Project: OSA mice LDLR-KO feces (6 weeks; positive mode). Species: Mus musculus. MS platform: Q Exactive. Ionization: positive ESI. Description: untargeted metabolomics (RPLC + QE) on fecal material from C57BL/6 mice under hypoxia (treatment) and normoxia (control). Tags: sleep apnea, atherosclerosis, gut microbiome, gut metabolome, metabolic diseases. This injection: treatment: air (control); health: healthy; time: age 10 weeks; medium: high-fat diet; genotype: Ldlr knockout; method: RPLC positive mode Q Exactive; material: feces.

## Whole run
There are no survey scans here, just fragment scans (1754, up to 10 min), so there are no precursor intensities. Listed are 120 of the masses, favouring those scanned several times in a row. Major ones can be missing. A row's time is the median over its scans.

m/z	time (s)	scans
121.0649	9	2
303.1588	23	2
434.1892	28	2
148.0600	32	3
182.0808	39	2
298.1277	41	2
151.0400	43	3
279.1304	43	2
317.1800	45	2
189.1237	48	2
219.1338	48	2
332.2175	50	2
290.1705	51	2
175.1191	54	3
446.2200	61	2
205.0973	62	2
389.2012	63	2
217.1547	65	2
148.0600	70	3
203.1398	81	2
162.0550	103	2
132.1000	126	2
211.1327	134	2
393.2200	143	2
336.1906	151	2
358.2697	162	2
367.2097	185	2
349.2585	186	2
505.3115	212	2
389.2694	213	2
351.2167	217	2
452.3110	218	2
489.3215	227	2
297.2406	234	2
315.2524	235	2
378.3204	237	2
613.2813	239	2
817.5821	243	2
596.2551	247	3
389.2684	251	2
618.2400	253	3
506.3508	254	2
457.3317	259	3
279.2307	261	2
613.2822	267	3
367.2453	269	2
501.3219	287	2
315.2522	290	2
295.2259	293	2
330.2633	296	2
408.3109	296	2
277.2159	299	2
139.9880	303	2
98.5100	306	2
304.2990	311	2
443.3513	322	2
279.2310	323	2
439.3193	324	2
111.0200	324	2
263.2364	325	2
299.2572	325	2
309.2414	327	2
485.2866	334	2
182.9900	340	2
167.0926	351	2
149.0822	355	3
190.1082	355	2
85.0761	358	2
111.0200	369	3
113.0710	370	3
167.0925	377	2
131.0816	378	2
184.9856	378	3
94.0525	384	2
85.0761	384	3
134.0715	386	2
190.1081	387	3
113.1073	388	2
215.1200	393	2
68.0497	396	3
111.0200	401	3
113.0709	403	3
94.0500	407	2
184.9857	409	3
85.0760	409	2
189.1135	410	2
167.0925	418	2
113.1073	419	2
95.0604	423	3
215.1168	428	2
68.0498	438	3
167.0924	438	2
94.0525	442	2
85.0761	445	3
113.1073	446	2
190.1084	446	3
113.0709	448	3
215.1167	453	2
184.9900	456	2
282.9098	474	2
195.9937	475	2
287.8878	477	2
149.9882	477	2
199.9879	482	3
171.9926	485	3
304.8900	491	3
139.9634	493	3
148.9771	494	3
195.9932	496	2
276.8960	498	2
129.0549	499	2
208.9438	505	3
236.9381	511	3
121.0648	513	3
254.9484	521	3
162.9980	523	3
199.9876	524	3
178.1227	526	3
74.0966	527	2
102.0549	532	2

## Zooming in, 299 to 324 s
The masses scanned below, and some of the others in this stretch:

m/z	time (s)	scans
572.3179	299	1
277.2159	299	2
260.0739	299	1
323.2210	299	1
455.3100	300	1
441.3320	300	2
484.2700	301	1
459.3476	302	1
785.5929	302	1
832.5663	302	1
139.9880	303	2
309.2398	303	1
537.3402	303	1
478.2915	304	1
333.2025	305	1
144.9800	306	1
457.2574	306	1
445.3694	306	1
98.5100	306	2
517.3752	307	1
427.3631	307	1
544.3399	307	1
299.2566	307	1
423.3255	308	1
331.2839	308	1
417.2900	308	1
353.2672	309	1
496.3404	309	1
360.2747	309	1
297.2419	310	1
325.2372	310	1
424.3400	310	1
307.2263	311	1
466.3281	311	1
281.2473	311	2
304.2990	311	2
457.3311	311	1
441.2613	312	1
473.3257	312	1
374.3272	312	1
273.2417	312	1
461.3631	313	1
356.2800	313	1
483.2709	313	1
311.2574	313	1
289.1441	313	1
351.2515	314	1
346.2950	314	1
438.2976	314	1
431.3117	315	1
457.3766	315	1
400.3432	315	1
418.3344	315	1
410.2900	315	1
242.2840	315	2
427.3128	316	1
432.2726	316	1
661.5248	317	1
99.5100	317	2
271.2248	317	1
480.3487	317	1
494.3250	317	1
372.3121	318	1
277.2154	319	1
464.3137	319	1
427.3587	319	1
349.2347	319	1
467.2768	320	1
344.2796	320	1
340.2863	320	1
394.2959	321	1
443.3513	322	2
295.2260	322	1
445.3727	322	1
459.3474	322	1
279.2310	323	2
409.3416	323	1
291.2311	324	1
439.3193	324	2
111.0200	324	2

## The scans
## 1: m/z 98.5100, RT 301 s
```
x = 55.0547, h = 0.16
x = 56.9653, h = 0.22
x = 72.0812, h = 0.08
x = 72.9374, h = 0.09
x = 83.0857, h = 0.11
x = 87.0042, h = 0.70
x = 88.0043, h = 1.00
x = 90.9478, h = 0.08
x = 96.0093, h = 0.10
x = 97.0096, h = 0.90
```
No confident match or formula.

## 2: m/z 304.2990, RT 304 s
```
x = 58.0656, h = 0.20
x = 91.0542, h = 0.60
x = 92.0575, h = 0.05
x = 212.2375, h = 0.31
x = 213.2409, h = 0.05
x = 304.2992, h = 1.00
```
[M]+ of C21H38N: Benzododecinium, CCCCCCCCCCCC[N+](C)(C)Cc1ccccc1, or an isomer much like it. Estimated probability 0.96. Class: Benzene and substituted derivatives.
Peak assignments: 304.2992 C21H38N+ (precursor); 212.2375 C14H30N+ loss of C7H8; 91.0542 C7H7+; 58.0656 C3H8N+

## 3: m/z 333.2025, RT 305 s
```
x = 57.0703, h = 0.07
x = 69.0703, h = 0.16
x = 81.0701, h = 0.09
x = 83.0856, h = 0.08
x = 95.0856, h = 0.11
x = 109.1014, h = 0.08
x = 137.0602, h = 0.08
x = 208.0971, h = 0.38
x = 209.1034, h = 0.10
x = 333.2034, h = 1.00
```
Tentative composition C18H30NaO4+. Estimated probability 0.59.
Peak assignments: 333.2034 C18H30NaO4+ (precursor); 137.0602 C8H9O2+; 109.1014 C8H13+; 95.0856 C7H11+; 83.0856 C6H11+; 81.0701 C6H9+; 69.0703 C5H9+; 57.0703 C4H9+

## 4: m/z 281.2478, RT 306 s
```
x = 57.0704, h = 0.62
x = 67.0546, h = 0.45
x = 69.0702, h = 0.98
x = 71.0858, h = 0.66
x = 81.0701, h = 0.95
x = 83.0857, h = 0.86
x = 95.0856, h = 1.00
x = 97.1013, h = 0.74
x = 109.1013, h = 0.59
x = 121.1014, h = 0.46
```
Composition C18H33O2+; not identified further. Estimated probability 1.00. Class: Fatty Acyls.
Peak assignments: 121.1014 C9H13+; 109.1013 C8H13+; 97.1013 C7H13+; 95.0856 C7H11+; 83.0857 C6H11+; 81.0701 C6H9+; 71.0858 C5H11+; 69.0702 C5H9+; 67.0546 C5H7+; 57.0704 C4H9+

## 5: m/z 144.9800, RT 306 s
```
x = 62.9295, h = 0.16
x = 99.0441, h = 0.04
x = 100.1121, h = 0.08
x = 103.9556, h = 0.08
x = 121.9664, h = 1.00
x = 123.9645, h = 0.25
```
Reads as inorganic or metal-containing ion. Estimated probability 0.80.

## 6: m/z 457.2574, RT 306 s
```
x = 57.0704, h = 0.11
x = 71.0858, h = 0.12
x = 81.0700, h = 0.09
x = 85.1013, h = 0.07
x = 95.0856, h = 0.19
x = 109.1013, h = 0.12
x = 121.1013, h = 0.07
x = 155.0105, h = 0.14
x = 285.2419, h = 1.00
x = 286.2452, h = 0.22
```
Tentatively the lipid LPG 14:0 (C20H41O9P, [M+H]+). Estimated probability 0.58.
Peak assignments: 285.2419 C17H33O3+; 155.0105 C3H8O5P+; 121.1013 C9H13+; 109.1013 C8H13+; 95.0856 C7H11+; 85.1013 C6H13+; 81.0700 C6H9+; 71.0858 C5H11+; 57.0704 C4H9+

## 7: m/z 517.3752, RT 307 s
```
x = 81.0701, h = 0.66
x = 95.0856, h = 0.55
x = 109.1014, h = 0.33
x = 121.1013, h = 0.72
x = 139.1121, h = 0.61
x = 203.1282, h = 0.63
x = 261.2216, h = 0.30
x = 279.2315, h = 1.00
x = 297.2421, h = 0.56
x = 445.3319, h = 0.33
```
By mass alone: 121.1013 C9H13+, 109.1014 C8H13+, 95.0856 C7H11+, 81.0701 C6H9+.

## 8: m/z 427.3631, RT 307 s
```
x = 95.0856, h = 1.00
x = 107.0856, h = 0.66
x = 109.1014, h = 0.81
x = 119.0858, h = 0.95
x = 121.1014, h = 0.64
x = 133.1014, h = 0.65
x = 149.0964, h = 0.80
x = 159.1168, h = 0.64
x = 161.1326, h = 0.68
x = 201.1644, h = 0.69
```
Ranked ion formulas (unconfirmed): C23H47N4O3+ 0.78. If right, neutral C23H46N4O3, [M+H]+. If C23H47N4O3+: fragments: 201.1644 C15H21+, 161.1326 C12H17+, 159.1168 C12H15+, 149.0964 C10H13O+, 133.1014 C10H13+, 121.1014 C9H13+, 119.0858 C9H11+, 109.1014 C8H13+, 107.0856 C8H11+, 95.0856 C7H11+. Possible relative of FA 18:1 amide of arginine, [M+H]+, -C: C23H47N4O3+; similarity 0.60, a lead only.

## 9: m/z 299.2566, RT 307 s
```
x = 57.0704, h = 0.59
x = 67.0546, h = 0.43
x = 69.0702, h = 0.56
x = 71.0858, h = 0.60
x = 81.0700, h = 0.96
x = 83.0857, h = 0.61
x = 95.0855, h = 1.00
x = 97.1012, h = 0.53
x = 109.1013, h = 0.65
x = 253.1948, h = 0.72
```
By mass alone: 109.1013 C8H13+, 97.1012 C7H13+, 95.0855 C7H11+, 83.0857 C6H11+, 81.0700 C6H9+, 71.0858 C5H11+, 69.0702 C5H9+, 67.0546 C5H7+, 57.0704 C4H9+.

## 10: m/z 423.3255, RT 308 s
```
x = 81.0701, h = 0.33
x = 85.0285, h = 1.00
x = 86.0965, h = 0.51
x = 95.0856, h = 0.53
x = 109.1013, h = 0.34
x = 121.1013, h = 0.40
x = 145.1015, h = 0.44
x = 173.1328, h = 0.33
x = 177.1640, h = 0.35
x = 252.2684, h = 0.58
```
By mass alone: 173.1328 C13H17+, 145.1015 C11H13+, 121.1013 C9H13+, 109.1013 C8H13+, 95.0856 C7H11+, 86.0965 C5H12N+, 85.0285 C4H5O2+, 81.0701 C6H9+. Commonly read as 86.0965 (leucine or isoleucine immonium), though other structures fit.

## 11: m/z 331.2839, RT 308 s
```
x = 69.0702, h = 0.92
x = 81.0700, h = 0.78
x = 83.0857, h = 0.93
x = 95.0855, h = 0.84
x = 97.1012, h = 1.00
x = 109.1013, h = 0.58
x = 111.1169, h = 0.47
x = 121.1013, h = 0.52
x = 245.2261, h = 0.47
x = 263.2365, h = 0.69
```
Likely formula C19H38O4 ([M+H]+, ion C19H39O4+). Estimated probability 1.00. Class: Fatty Acyls.
Peak assignments: 263.2365 C18H31O+; 245.2261 C18H29+; 121.1013 C9H13+; 111.1169 C8H15+; 109.1013 C8H13+; 97.1012 C7H13+; 95.0855 C7H11+; 83.0857 C6H11+; 81.0700 C6H9+; 69.0702 C5H9+
Possible structures for C19H38O4 [M+H]+ (probability): methyl 9,18-dihydroxyoctadecanoate, COC(=O)CCCCCCCC(O)CCCCCCCCCO 0.18; methyl 10,18-dihydroxyoctadecanoate, COC(=O)CCCCCCCCC(O)CCCCCCCCO 0.16; methyl 9,10-dihydroxyoctadecanoate, CCCCCCCCC(O)C(O)CCCCCCCC(=O)OC 0.04; other 0.62

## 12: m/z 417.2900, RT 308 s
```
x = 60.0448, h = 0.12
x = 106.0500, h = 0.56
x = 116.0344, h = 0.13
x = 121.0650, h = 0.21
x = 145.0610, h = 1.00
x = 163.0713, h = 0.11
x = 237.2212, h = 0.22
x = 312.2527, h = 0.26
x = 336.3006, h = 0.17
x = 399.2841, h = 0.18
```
By mass alone: 116.0344 C4H6NO3+, 106.0500 C3H8NO3+, 60.0448 C2H6NO+.

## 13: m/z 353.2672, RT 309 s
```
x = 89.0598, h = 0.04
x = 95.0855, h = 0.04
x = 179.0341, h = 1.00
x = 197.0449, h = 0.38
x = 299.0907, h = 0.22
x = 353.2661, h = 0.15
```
Appears at about the same time as scan 11, and the two masses fit one molecule, C19H38O4, as [M+H]+ there and [M+Na]+ here. That would make the ion C19H38NaO4+.

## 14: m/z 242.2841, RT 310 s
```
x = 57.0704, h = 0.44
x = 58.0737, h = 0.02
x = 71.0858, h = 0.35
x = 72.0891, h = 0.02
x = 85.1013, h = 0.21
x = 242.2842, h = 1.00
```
Composition C16H36N+; not identified further. Estimated probability 1.00. Class: Organonitrogen compounds.
Peak assignments: 242.2842 C16H36N+ (precursor); 85.1013 C6H13+; 71.0858 C5H11+; 57.0704 C4H9+

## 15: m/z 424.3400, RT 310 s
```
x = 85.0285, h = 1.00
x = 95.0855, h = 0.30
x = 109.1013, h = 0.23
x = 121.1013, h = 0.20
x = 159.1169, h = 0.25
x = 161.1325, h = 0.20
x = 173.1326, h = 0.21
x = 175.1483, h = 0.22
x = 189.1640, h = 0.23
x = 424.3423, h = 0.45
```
Tentative composition C25H46NO4+. Estimated probability 0.55.
Peak assignments: 424.3423 C25H46NO4+ (precursor); 189.1640 C14H21+; 175.1483 C13H19+; 173.1326 C13H17+; 161.1325 C12H17+; 159.1169 C12H15+; 121.1013 C9H13+; 109.1013 C8H13+; 95.0855 C7H11+; 85.0285 C4H5O2+

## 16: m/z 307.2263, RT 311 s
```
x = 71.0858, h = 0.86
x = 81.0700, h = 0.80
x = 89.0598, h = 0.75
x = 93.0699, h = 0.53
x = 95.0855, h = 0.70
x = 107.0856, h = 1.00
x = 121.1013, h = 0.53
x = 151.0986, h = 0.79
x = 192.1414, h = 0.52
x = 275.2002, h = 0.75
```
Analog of FA 18:3;O; mass difference +12.0000, +C. 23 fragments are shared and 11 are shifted. Ion C19H31O3+, neutral C19H30O3. The formula is firmer than the structure.
Peak assignments: 121.1013 C9H13+; 107.0856 C8H11+; 95.0855 C7H11+; 93.0699 C7H9+; 81.0700 C6H9+; 71.0858 C5H11+

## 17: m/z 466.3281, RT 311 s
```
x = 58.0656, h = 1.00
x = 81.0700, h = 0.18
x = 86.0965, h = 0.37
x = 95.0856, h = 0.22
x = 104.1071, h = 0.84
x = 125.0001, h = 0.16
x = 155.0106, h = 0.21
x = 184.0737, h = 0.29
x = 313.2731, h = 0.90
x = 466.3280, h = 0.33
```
Tentatively the lipid LPC O-15:1 (C23H48NO6P, [M+H]+). Estimated probability 0.56.
Peak assignments: 466.3280 C23H49NO6P+ (precursor); 313.2731 C19H37O3+; 184.0737 C5H15NO4P+; 155.0106 C3H8O5P+; 125.0001 C2H6O4P+; 104.1071 C5H14NO+; 95.0856 C7H11+; 86.0965 C5H12N+; 81.0700 C6H9+; 58.0656 C3H8N+

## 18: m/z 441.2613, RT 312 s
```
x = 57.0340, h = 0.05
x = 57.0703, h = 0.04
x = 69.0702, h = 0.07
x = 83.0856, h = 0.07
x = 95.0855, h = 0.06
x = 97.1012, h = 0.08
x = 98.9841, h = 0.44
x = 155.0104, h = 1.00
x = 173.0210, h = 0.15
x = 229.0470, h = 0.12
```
Tentatively the lipid LPG O-14:1 (C20H41O8P, [M+H]+). Estimated probability 0.62.
Peak assignments: 229.0470 C6H14O7P+; 173.0210 C3H10O6P+; 155.0104 C3H8O5P+; 98.9841 H4O4P+; 97.1012 C7H13+; 95.0855 C7H11+; 83.0856 C6H11+; 69.0702 C5H9+; 57.0703 C4H9+; 57.0340 C3H5O+

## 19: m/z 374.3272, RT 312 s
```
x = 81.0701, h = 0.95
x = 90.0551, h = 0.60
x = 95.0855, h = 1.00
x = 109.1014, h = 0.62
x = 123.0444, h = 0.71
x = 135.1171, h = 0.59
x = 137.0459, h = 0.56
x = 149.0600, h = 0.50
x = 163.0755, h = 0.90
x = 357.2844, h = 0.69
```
Tentative composition C21H44NO4+. Estimated probability 0.74.
Peak assignments: 135.1171 C10H15+; 123.0444 C7H7O2+; 109.1014 C8H13+; 95.0855 C7H11+; 81.0701 C6H9+

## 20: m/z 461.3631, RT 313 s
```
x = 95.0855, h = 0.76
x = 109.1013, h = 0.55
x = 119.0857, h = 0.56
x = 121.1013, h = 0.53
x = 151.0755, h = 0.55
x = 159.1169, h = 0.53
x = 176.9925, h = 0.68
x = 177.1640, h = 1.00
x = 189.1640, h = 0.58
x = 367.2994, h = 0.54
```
By mass alone: 159.1169 C12H15+, 121.1013 C9H13+, 119.0857 C9H11+, 109.1013 C8H13+, 95.0855 C7H11+.

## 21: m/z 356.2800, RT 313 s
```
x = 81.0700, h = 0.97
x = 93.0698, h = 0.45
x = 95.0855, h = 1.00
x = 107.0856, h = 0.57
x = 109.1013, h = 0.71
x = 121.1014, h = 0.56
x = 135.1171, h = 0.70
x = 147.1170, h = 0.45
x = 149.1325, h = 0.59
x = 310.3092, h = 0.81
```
By mass alone: 149.1325 C11H17+, 147.1170 C11H15+, 135.1171 C10H15+, 121.1014 C9H13+, 109.1013 C8H13+, 107.0856 C8H11+, 95.0855 C7H11+, 93.0698 C7H9+, 81.0700 C6H9+.

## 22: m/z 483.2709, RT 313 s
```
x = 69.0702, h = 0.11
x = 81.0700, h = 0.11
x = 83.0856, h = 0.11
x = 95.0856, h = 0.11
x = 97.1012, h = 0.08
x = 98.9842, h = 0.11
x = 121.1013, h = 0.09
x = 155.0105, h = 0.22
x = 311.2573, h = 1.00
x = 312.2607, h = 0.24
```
Likely formula C22H43O9P ([M+H]+, ion C22H44O9P+). Estimated probability 0.90. Class: Glycerophospholipids.
Peak assignments: 311.2573 C19H35O3+; 155.0105 C3H8O5P+; 121.1013 C9H13+; 98.9842 H4O4P+; 97.1012 C7H13+; 95.0856 C7H11+; 83.0856 C6H11+; 81.0700 C6H9+; 69.0702 C5H9+

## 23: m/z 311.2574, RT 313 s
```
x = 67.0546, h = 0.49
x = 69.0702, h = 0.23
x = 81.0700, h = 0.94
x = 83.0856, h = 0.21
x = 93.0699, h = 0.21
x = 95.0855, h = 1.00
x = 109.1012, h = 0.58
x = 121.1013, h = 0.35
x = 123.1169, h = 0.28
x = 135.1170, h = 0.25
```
Composition C19H35O3+; not identified further. Estimated probability 1.00. Class: Fatty Acyls.
Peak assignments: 135.1170 C10H15+; 123.1169 C9H15+; 121.1013 C9H13+; 109.1012 C8H13+; 95.0855 C7H11+; 93.0699 C7H9+; 83.0856 C6H11+; 81.0700 C6H9+; 69.0702 C5H9+; 67.0546 C5H7+

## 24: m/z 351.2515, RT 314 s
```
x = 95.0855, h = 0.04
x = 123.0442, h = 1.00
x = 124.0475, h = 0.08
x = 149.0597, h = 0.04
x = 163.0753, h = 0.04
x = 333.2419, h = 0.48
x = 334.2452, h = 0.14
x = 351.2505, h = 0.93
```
Likely formula C19H36O4 ([M+Na]+, ion C19H36NaO4+). Another ion of the same compound would help confirm this. Estimated probability 0.88.
Peak assignments: 351.2505 C19H36NaO4+ (precursor); 333.2419 C19H34NaO3+ loss of H2O; 123.0442 C7H7O2+; 95.0855 C7H11+

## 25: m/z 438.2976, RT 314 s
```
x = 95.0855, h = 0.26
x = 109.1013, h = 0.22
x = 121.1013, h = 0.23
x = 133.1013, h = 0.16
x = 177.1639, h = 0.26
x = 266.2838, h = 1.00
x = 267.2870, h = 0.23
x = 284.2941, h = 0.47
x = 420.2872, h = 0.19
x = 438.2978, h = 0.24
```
Probably LPE O-16:1, C21H44NO6P, as [M+H]+. Estimated probability 0.88.
Peak assignments: 438.2978 C21H45NO6P+ (precursor); 420.2872 C21H43NO5P+ loss of H2O; 284.2941 C18H38NO+; 266.2838 C18H36N+; 177.1639 C13H21+; 133.1013 C10H13+; 121.1013 C9H13+; 109.1013 C8H13+; 95.0855 C7H11+

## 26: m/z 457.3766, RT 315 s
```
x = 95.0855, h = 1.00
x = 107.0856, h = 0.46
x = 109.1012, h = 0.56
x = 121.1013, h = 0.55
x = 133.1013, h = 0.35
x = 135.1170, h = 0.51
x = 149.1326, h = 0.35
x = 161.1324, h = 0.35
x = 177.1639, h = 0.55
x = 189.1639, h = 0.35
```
Tentative composition C24H49N4O4+. Another ion of the same compound would help confirm this. Estimated probability 0.58.
Peak assignments: 189.1639 C14H21+; 177.1639 C13H21+; 161.1324 C12H17+; 149.1326 C11H17+; 135.1170 C10H15+; 133.1013 C10H13+; 121.1013 C9H13+; 109.1012 C8H13+; 107.0856 C8H11+; 95.0855 C7H11+

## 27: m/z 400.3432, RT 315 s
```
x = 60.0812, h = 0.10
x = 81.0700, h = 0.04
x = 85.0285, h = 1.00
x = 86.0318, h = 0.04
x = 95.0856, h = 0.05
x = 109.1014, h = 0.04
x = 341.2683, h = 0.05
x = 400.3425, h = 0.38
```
CAR 16:0, C23H45NO4, [M+H]+; acylcarnitine by its class-specific fragments. The spectrum gives chain length, not branching or attachment site.
Peak assignments: 400.3425 C23H46NO4+ (precursor); 341.2683 C20H37O4+ loss of C3H9N; 109.1014 C8H13+; 95.0856 C7H11+; 85.0285 C4H5O2+; 81.0700 C6H9+; 60.0812 C3H10N+

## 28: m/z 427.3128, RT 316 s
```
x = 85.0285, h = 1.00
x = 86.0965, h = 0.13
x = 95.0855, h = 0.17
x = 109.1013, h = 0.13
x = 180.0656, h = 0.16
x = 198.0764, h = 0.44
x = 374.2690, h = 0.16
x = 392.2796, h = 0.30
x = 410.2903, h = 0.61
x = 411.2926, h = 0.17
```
Tentative composition C23H43N2O5+. Another ion of the same compound would help confirm this. Estimated probability 0.54.
Peak assignments: 410.2903 C23H40NO5+ loss of NH3; 392.2796 C23H38NO4+ loss of H2O + NH3; 374.2690 C23H36NO3+ loss of 2 H2O + NH3; 198.0764 C9H12NO4+; 180.0656 C9H10NO3+; 109.1013 C8H13+; 95.0855 C7H11+; 86.0965 C5H12N+; 85.0285 C4H5O2+

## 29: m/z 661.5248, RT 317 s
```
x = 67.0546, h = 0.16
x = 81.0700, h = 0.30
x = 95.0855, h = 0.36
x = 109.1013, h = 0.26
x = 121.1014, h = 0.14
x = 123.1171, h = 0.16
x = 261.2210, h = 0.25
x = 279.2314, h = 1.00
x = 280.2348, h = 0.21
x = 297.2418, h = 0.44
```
Ranked ion formulas (unconfirmed): C37H73O9+ 0.50. If right, neutral C37H72O9, [M+H]+. If C37H73O9+: assigned ions: 297.2418 C18H33O3+, 279.2314 C18H31O2+, 261.2210 C18H29O+, 123.1171 C9H15+, 121.1014 C9H13+, 109.1013 C8H13+, 95.0855 C7H11+, 81.0700 C6H9+, 67.0546 C5H7+.

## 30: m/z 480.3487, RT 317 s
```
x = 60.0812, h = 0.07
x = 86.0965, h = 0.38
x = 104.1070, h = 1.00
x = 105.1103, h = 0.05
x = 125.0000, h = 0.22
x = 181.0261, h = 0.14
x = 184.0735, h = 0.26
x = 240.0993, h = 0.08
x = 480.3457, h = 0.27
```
Likely formula C24H50NO6P ([M+H]+, ion C24H51NO6P+). This scan alone may not settle the call. Estimated probability 0.71.
Peak assignments: 480.3457 C24H51NO6P+ (precursor); 240.0993 C8H19NO5P+; 184.0735 C5H15NO4P+; 181.0261 C5H10O5P+; 125.0000 C2H6O4P+; 104.1070 C5H14NO+; 86.0965 C5H12N+; 60.0812 C3H10N+

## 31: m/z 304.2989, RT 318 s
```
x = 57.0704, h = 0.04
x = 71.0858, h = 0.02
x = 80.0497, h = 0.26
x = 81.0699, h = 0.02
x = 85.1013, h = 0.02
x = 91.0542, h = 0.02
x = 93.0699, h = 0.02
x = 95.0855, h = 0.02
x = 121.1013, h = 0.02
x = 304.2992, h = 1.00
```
Tentative composition C21H38N+. This scan alone may not settle the call. Estimated probability 0.82.
Peak assignments: 304.2992 C21H38N+ (precursor); 121.1013 C9H13+; 95.0855 C7H11+; 93.0699 C7H9+; 91.0542 C7H7+; 85.1013 C6H13+; 81.0699 C6H9+; 80.0497 C5H6N+; 71.0858 C5H11+; 57.0704 C4H9+

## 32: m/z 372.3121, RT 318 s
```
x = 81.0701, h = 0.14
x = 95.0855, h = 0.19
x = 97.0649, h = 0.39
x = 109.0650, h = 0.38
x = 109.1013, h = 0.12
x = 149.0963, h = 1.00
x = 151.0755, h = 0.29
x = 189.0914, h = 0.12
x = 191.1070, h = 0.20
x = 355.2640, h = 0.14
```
Tentative composition C21H42NO4+. Estimated probability 0.59.
Peak assignments: 191.1070 C12H15O2+; 151.0755 C9H11O2+; 149.0963 C10H13O+; 109.1013 C8H13+; 109.0650 C7H9O+; 97.0649 C6H9O+; 95.0855 C7H11+; 81.0701 C6H9+

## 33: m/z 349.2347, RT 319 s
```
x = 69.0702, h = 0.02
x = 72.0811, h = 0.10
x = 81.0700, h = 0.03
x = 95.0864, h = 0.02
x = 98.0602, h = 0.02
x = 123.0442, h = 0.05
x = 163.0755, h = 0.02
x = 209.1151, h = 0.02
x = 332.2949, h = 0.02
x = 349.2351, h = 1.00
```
By mass alone: 95.0864 C7H11+, 81.0700 C6H9+, 72.0811 C4H10N+, 69.0702 C5H9+.

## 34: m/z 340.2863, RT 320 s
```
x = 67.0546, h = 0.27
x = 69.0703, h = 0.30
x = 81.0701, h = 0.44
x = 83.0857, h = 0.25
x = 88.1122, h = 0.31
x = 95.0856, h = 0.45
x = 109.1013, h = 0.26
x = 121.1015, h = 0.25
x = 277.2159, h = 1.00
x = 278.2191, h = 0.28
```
Composition C20H38NO3+; not identified further. This scan alone may not settle the call. Estimated probability 0.92.
Peak assignments: 277.2159 C18H29O2+; 121.1015 C9H13+; 109.1013 C8H13+; 95.0856 C7H11+; 88.1122 C5H14N+; 83.0857 C6H11+; 81.0701 C6H9+; 69.0703 C5H9+; 67.0546 C5H7+

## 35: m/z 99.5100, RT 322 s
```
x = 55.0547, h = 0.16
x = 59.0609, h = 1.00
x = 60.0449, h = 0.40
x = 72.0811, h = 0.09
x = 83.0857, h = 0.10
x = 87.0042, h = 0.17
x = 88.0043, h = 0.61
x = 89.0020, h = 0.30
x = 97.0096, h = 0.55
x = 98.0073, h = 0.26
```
Not annotated.

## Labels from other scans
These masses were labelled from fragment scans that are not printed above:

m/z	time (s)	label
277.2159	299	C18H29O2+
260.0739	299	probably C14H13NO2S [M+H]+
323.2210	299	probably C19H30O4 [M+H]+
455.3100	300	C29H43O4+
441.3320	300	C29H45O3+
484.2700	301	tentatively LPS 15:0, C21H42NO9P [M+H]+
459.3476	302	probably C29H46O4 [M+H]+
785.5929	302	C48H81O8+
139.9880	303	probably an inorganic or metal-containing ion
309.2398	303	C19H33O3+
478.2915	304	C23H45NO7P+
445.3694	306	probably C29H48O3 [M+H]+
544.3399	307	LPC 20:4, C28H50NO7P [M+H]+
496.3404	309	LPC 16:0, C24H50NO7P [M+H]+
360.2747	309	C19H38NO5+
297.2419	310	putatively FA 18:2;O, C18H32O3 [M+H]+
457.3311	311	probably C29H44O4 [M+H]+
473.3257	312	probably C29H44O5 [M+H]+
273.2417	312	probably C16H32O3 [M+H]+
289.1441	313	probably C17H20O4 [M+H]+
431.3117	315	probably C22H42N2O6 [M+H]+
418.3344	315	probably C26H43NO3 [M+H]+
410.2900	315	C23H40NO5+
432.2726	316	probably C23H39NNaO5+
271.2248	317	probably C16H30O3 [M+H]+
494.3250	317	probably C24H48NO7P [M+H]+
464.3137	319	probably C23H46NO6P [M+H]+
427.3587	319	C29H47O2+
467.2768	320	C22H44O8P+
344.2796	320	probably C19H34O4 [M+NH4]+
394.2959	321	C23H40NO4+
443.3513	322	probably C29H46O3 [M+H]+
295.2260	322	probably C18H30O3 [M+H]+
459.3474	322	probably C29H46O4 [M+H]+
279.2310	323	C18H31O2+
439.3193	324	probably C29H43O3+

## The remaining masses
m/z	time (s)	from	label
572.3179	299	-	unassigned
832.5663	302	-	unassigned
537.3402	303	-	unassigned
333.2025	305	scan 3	tentatively C18H30NaO4+
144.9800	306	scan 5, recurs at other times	probably an inorganic or metal-containing ion (perhaps background, or a peak's tail)
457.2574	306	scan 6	tentatively LPG 14:0, C20H41O9P [M+H]+
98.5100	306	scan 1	unassigned
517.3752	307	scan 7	unassigned
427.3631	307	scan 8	unassigned
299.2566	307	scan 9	unassigned
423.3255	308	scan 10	unassigned
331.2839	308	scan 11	probably C19H38O4 [M+H]+
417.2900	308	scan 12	unassigned
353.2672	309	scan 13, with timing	probably [M+Na]+ of the molecule that gives 331.2839 (C19H38O4)
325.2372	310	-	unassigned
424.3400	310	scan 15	tentatively C25H46NO4+
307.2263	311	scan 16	C19H31O3+
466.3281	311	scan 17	tentatively LPC O-15:1, C23H48NO6P [M+H]+
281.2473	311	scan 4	C18H33O2+
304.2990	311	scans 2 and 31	Benzododecinium or an isomer, C21H38N [M]+, usually a lab contaminant
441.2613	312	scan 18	tentatively LPG O-14:1, C20H41O8P [M+H]+
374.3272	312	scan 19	tentatively C21H44NO4+
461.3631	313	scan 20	unassigned
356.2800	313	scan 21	unassigned
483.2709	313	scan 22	probably C22H43O9P [M+H]+
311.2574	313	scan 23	C19H35O3+
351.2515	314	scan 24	probably C19H36O4 [M+Na]+
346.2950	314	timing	probably [M+NH4]+ of the molecule that gives 351.2515 (C19H36O4)
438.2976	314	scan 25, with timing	likely LPE O-16:1, C21H44NO6P [M+H]+, though it may just be [M+K]+ of the molecule that gives 400.3432 (CAR 16:0)
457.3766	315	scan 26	tentatively C24H49N4O4+
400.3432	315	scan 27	CAR 16:0, C23H45NO4 [M+H]+
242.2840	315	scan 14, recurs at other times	C16H36N+ (perhaps background, or a peak's tail)
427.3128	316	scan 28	tentatively C23H43N2O5+
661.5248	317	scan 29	unassigned
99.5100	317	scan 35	unassigned
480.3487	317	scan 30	probably C24H50NO6P [M+H]+
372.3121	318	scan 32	tentatively C21H42NO4+
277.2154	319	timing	probably [M+H-H2O]+ of the molecule that gives 295.2260 (C18H30O3)
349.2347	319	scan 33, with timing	probably [M+Na]+ of the molecule that gives 344.2796 (C19H34O4)
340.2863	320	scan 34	probably C20H38NO3+
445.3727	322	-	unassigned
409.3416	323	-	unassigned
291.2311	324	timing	probably [M+H-2H2O]+ of the molecule that gives 344.2796 (C19H34O4)
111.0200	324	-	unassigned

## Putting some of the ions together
- At 308 s, 2 masses probably come from one molecule, C19H38O4: 331.2839 [M+H]+ and 353.2672 [M+Na]+.
- At 314 s, 2 masses probably come from one molecule, C19H36O4: 351.2515 [M+Na]+ and 346.2950 [M+NH4]+.
- At 320 s, 3 masses probably come from one molecule, C19H34O4: 344.2796 [M+NH4]+, 349.2347 [M+Na]+ and 291.2311 [M+H-2H2O]+.
- At 322 s, 2 masses probably come from one molecule, C18H30O3: 295.2260 [M+H]+ and 277.2154 [M+H-H2O]+.